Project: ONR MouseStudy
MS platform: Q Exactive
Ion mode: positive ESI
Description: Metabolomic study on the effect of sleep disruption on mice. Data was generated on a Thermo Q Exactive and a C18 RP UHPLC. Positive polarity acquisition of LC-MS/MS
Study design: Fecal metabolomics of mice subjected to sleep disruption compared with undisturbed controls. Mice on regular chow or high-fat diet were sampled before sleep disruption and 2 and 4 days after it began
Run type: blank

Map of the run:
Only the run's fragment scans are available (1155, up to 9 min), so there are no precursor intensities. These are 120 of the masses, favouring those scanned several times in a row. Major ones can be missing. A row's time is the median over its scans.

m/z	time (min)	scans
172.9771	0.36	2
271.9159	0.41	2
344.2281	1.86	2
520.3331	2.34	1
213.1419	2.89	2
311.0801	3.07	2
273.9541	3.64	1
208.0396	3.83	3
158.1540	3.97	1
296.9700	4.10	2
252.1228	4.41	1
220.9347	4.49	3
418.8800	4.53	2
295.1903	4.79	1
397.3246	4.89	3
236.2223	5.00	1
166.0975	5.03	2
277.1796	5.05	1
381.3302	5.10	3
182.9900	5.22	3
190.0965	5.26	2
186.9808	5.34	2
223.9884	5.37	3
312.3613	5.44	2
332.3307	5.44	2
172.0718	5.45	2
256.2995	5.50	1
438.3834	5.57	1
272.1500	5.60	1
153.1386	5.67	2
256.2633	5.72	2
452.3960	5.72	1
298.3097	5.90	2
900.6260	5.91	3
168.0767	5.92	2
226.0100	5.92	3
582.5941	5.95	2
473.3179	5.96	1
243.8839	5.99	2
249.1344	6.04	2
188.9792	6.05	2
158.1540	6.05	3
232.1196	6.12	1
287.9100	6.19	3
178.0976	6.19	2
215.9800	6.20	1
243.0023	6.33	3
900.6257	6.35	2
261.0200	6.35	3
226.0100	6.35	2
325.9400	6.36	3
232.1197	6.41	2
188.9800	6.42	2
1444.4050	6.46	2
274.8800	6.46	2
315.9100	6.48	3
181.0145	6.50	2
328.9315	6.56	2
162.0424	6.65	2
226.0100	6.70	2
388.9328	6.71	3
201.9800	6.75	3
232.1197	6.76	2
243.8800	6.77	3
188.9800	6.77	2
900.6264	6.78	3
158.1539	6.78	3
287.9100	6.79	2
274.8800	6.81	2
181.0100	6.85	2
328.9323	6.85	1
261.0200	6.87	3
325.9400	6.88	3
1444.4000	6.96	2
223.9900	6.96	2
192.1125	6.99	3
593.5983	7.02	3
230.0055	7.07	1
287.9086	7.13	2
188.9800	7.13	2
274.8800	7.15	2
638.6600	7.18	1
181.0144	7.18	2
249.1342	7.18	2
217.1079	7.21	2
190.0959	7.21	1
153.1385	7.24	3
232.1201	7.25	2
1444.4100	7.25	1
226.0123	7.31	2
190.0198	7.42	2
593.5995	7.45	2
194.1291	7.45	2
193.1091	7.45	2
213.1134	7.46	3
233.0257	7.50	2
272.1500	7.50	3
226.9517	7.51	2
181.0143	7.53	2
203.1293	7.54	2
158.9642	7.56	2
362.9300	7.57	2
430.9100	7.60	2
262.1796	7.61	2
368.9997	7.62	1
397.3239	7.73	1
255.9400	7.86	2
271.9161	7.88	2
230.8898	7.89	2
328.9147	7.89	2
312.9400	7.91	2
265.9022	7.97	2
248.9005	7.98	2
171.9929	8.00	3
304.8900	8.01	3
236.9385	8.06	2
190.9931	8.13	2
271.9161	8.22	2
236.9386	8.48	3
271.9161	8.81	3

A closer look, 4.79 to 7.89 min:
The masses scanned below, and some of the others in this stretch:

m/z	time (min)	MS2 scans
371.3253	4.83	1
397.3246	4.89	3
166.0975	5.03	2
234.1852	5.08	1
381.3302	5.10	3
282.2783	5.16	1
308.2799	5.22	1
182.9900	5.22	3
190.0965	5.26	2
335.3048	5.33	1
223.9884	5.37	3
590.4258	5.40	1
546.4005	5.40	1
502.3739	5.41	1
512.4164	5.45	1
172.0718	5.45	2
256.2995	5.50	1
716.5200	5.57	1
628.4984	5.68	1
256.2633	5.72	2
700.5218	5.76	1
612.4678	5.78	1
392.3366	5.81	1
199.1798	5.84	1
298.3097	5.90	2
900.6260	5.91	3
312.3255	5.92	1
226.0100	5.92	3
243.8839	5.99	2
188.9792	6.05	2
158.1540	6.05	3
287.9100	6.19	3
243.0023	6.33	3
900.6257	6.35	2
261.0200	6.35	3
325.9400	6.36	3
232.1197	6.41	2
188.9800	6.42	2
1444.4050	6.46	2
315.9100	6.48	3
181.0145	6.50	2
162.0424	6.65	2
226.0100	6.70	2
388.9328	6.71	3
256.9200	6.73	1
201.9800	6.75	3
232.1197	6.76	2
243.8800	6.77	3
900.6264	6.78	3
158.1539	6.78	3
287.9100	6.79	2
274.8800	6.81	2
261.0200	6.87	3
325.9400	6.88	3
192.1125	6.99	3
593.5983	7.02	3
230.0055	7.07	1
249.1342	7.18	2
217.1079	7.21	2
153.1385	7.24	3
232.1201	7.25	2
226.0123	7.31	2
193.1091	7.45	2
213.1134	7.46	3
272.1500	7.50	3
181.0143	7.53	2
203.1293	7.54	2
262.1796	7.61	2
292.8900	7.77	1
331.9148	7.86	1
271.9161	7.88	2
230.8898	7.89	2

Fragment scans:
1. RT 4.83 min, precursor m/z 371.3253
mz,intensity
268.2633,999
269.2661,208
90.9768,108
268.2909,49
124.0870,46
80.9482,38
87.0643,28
The ion is C21H43N2O3+.

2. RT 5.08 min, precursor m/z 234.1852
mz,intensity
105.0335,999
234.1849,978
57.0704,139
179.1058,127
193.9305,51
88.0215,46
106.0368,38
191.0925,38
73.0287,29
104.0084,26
The ion is C15H24NO+. Class: Benzene and substituted derivatives.

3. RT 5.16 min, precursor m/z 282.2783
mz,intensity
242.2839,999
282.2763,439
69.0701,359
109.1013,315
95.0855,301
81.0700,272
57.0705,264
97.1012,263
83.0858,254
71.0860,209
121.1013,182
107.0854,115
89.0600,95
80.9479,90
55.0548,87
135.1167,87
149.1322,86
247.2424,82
The ion is C18H36NO+.

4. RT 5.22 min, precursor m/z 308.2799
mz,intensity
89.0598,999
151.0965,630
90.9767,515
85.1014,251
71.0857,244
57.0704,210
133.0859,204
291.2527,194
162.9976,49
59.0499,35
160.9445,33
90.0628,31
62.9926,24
C16H38NO4+; most likely C16H34O4 as [M+NH4]+. No structure assigned. Class: Organooxygen compounds.
Candidates for C16H34O4 [M+NH4]+, with the chance of each:
- 2-[2-(2-decoxyethoxy)ethoxy]ethanol, CCCCCCCCCCOCCOCCOCCO (49%)
- 2-[2-[2-(8-methylnonoxy)ethoxy]ethoxy]ethanol, CC(C)CCCCCCCOCCOCCOCCO (14%)
- 2-[2-[2-(3-methylnonoxy)ethoxy]ethoxy]ethanol, CCCCCCC(C)CCOCCOCCOCCO (6%)
- 2-[2-[2-(7-methylnonoxy)ethoxy]ethoxy]ethanol, CCC(C)CCCCCCOCCOCCOCCO (4%)
- none of these (27%)

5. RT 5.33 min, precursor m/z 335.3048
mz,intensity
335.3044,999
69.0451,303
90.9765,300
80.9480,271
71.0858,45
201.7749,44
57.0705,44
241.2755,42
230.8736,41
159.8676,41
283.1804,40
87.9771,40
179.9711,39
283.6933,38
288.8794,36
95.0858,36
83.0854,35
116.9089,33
Unassigned.

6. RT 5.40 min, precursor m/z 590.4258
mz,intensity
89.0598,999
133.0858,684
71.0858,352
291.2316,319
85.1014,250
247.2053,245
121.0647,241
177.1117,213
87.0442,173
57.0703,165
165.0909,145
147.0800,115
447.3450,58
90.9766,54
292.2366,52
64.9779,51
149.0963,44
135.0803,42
C31H60NO9+; most likely C31H56O9 as [M+NH4]+. No structure assigned. Class: Phenol ethers.
Candidates for C31H56O9 [M+NH4]+, with the chance of each:
- CCCCCCCCCc1ccc(OCCOCCOCCOCCOCCOCCOCCOCCO)cc1 (42%)
- CCCCCCC(C)(C)c1ccc(OCCOCCOCCOCCOCCOCCOCCOCCO)cc1 (7%)
- CCC(C)CCC(CC)c1ccc(OCCOCCOCCOCCOCCOCCOCCOCCO)cc1 (3%)
- none of these (48%)

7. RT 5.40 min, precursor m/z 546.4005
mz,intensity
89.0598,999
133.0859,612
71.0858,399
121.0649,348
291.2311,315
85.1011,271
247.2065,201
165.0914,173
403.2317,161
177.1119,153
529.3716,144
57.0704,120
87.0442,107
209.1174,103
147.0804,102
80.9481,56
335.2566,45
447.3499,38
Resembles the [M+NH4]+ spectrum of Nonoxynol-9 (CCCCCCCCCc1ccc(OCCOCCOCCOCCOCCOCCOCCOCCOCCO)cc1, m/z 634.4525); the precursor differs by -C4H8O2. Likely C29H52O8, observed as [M+NH4]+. The link is tentative.

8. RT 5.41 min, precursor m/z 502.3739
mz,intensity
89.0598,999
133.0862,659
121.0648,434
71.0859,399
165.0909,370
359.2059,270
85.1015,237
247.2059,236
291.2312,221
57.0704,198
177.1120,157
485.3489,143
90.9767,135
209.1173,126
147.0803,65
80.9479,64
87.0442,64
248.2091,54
The ion is C27H52NO7+. Class: Benzene and substituted derivatives.

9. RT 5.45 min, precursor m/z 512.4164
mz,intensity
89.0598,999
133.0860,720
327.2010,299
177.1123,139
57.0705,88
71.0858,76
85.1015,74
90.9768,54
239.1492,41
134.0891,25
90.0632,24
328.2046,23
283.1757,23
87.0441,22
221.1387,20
C26H58NO8+; most likely C26H54O8 as [M+NH4]+. No structure assigned. Class: Organooxygen compounds.

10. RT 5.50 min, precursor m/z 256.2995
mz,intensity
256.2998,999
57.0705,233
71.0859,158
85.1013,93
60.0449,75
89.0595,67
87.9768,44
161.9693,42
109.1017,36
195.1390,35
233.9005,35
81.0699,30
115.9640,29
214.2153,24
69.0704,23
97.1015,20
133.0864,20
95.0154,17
The ion is C17H38N+. Class: Organonitrogen compounds.

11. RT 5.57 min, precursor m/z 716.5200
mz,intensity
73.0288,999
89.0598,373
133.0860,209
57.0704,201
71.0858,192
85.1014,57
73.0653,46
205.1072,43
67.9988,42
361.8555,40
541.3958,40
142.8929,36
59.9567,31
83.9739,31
C35H74NO13+; most likely C35H70O13 as [M+NH4]+. No structure assigned.
Candidates for C35H70O13 [M+NH4]+, with the chance of each:
- CCCCCCCCOCCOCCOCCOCCOCCOCCOCCOCCOCCOCCOCCC(=O)OC(C)(C)C (8%)
- CCCCCCCCCCCCOCCOCCOCCOCCOCCOCCOCCOCCOCCOCCOCCC(=O)O (3%)
- none of these (89%)

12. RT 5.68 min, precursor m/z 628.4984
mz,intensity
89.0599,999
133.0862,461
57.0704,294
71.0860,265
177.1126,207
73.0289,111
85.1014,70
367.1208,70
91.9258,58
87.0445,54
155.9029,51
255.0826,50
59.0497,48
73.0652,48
C32H70NO10+; most likely C32H66O10 as [M+NH4]+. No structure assigned. Class: Organooxygen compounds.
Candidates for C32H66O10 [M+NH4]+, with the chance of each:
- CCCCCCCCCCCCCCOCCOCCOCCOCCOCCOCCOCCOCCOCCO (50%)
- none of these (50%)

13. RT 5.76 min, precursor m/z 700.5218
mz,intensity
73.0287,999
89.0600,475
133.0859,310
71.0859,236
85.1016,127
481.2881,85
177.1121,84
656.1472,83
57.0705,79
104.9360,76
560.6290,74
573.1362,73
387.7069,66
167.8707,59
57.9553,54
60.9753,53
C35H74NO12+; most likely C35H70O12 as [M+NH4]+. No structure assigned.
Candidates for C35H70O12 [M+NH4]+, with the chance of each:
- CCCCCCCCCCCCOCCOCCOCCOCCOCCOCCOCCOCCOCCOCCC(=O)OCC (10%)
- CCCCCCCCCCCCCOCCOCCOCCOCCOCCOCCOCCOCCOCCOCCC(=O)OC (7%)
- none of these (83%)

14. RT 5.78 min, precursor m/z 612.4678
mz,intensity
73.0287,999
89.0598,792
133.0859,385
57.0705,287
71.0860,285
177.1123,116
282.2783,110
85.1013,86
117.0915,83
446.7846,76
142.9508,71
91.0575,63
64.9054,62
C31H66NO10+; most likely C31H62O10 as [M+NH4]+. No structure assigned.

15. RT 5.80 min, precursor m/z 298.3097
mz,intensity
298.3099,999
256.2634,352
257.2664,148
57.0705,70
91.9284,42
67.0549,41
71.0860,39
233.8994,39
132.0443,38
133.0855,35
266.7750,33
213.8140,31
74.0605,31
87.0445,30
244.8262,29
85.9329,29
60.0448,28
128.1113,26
C19H40NO+; most likely C19H39NO as [M+H]+. No structure assigned.
Candidates for C19H39NO [M+H]+, with the chance of each:
- Hexadecanoic acid propylamide, CCCCCCCCCCCCCCCC(=O)NCCC (16%)
- Palmitoylisopropylamide, CCCCCCCCCCCCCCCC(=O)NC(C)C (3%)
- none of these (81%)

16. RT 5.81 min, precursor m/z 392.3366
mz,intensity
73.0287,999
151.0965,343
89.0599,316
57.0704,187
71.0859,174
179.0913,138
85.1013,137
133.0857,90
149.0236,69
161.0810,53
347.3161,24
C21H46NO5+; most likely C21H42O5 as [M+NH4]+. No structure assigned.
Candidates for C21H42O5 [M+NH4]+, with the chance of each:
- CCCCCCCCCCCCCCOCCOCCOCCOC=O (in silico) (17%)
- none of these (83%)

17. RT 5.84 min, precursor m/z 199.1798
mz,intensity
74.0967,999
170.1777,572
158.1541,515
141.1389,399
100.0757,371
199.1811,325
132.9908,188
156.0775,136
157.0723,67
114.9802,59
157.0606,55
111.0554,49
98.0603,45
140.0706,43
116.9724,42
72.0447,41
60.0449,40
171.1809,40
The ion is C11H23N2O+.

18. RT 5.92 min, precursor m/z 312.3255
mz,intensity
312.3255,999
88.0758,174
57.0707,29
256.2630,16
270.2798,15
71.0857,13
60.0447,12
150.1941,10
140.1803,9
C20H42NO+; most likely C20H41NO as [M+H]+. No structure assigned.
Candidates for C20H41NO [M+H]+, with the chance of each:
- N-hexadecylbutanamide, CCCCCCCCCCCCCCCCNC(=O)CCC (35%)
- N-hexadecyl-2-methylpropanamide, CCCCCCCCCCCCCCCCNC(=O)C(C)C (4%)
- none of these (61%)

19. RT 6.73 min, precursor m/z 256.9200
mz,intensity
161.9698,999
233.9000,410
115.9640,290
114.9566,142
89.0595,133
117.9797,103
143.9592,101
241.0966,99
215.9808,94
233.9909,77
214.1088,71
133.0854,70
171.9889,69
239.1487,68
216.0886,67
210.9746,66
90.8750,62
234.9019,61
Reads as inorganic or metal-containing ion.

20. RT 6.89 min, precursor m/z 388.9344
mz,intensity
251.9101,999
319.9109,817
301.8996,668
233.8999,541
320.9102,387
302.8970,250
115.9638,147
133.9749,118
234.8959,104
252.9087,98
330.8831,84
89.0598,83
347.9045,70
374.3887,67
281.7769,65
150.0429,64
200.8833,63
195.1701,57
Reads as inorganic or metal-containing ion.

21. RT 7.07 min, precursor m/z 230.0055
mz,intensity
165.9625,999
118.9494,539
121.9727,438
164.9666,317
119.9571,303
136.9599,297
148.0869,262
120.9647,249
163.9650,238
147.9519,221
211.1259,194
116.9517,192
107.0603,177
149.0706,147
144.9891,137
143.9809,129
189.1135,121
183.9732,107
Reads as inorganic or metal-containing ion.

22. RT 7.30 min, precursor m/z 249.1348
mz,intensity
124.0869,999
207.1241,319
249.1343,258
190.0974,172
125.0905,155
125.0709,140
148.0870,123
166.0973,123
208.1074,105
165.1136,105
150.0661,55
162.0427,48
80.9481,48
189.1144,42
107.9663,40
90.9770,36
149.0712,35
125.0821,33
Best ion formula, uncertain: C12H17N4O2+.

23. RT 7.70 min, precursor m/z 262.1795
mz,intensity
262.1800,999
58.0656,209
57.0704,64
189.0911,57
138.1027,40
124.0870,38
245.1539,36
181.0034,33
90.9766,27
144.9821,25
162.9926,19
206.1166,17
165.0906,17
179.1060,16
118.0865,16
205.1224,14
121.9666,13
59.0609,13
The ion is C16H24NO2+.

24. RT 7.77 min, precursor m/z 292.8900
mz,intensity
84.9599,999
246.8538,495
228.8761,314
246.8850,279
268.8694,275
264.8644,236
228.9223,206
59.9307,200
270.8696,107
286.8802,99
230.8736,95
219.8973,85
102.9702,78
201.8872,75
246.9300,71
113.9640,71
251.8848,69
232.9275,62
Reads as inorganic or metal-containing ion.

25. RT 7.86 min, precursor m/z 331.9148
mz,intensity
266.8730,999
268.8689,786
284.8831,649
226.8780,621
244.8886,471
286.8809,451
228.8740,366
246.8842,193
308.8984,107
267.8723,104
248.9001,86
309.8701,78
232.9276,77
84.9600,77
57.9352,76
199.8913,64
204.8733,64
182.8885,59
Reads as inorganic or metal-containing ion.

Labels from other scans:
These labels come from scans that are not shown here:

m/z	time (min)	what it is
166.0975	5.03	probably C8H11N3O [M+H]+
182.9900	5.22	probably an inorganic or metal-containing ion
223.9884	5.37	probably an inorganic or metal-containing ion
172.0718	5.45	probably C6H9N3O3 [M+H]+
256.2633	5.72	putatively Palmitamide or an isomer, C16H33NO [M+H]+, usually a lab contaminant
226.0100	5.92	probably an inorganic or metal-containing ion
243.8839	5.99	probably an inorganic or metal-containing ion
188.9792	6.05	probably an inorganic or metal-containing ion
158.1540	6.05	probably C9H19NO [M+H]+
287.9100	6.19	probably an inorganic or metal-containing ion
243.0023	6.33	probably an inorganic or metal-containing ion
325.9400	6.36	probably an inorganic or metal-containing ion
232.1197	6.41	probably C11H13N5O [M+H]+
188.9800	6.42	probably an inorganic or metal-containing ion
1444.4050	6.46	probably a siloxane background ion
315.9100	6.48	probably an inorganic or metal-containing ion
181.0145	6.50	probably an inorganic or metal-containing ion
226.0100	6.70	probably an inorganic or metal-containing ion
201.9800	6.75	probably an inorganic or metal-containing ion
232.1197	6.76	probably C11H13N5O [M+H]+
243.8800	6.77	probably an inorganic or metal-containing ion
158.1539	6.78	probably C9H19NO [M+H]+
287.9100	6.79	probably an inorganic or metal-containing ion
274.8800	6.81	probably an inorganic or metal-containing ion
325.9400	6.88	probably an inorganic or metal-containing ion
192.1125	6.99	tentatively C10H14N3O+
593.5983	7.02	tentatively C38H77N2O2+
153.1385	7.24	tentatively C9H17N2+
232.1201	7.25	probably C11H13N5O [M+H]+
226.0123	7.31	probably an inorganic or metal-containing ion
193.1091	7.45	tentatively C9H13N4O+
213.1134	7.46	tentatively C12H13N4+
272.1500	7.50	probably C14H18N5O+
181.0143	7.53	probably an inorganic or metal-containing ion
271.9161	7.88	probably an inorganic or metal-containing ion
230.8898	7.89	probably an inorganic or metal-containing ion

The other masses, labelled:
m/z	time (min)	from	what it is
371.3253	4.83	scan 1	C21H43N2O3+
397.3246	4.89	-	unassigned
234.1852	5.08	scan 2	C15H24NO+
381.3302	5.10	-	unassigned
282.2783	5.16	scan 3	C18H36NO+
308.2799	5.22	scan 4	probably C16H34O4 [M+NH4]+
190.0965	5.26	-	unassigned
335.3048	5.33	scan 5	unassigned
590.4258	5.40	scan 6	probably C31H56O9 [M+NH4]+, in a PEG-type series, so probably a contaminant
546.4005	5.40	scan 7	probably C29H52O8 [M+NH4]+, in a PEG-type series, so probably a contaminant
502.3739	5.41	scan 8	C27H52NO7+, in a PEG-type series, so probably a contaminant
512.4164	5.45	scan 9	probably C26H54O8 [M+NH4]+, in a PEG-type series, so probably a contaminant
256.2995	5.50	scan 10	C17H38N+
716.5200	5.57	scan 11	probably C35H70O13 [M+NH4]+
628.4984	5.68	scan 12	probably C32H66O10 [M+NH4]+
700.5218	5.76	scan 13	probably C35H70O12 [M+NH4]+
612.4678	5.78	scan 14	probably C31H62O10 [M+NH4]+, in a PEG-type series, so probably a contaminant
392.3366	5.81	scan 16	probably C21H42O5 [M+NH4]+, in a PEG-type series, so probably a contaminant
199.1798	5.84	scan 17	C11H23N2O+
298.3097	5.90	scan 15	probably C19H39NO [M+H]+
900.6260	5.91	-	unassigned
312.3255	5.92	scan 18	probably C20H41NO [M+H]+
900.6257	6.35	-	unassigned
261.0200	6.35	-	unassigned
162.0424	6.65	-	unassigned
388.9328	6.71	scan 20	probably an inorganic or metal-containing ion
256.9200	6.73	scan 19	probably an inorganic or metal-containing ion
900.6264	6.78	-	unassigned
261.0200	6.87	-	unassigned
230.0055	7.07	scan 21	probably an inorganic or metal-containing ion
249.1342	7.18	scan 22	tentatively C12H17N4O2+
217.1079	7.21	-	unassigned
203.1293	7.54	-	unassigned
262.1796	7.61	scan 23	C16H24NO2+
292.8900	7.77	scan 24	probably an inorganic or metal-containing ion
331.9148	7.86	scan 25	probably an inorganic or metal-containing ion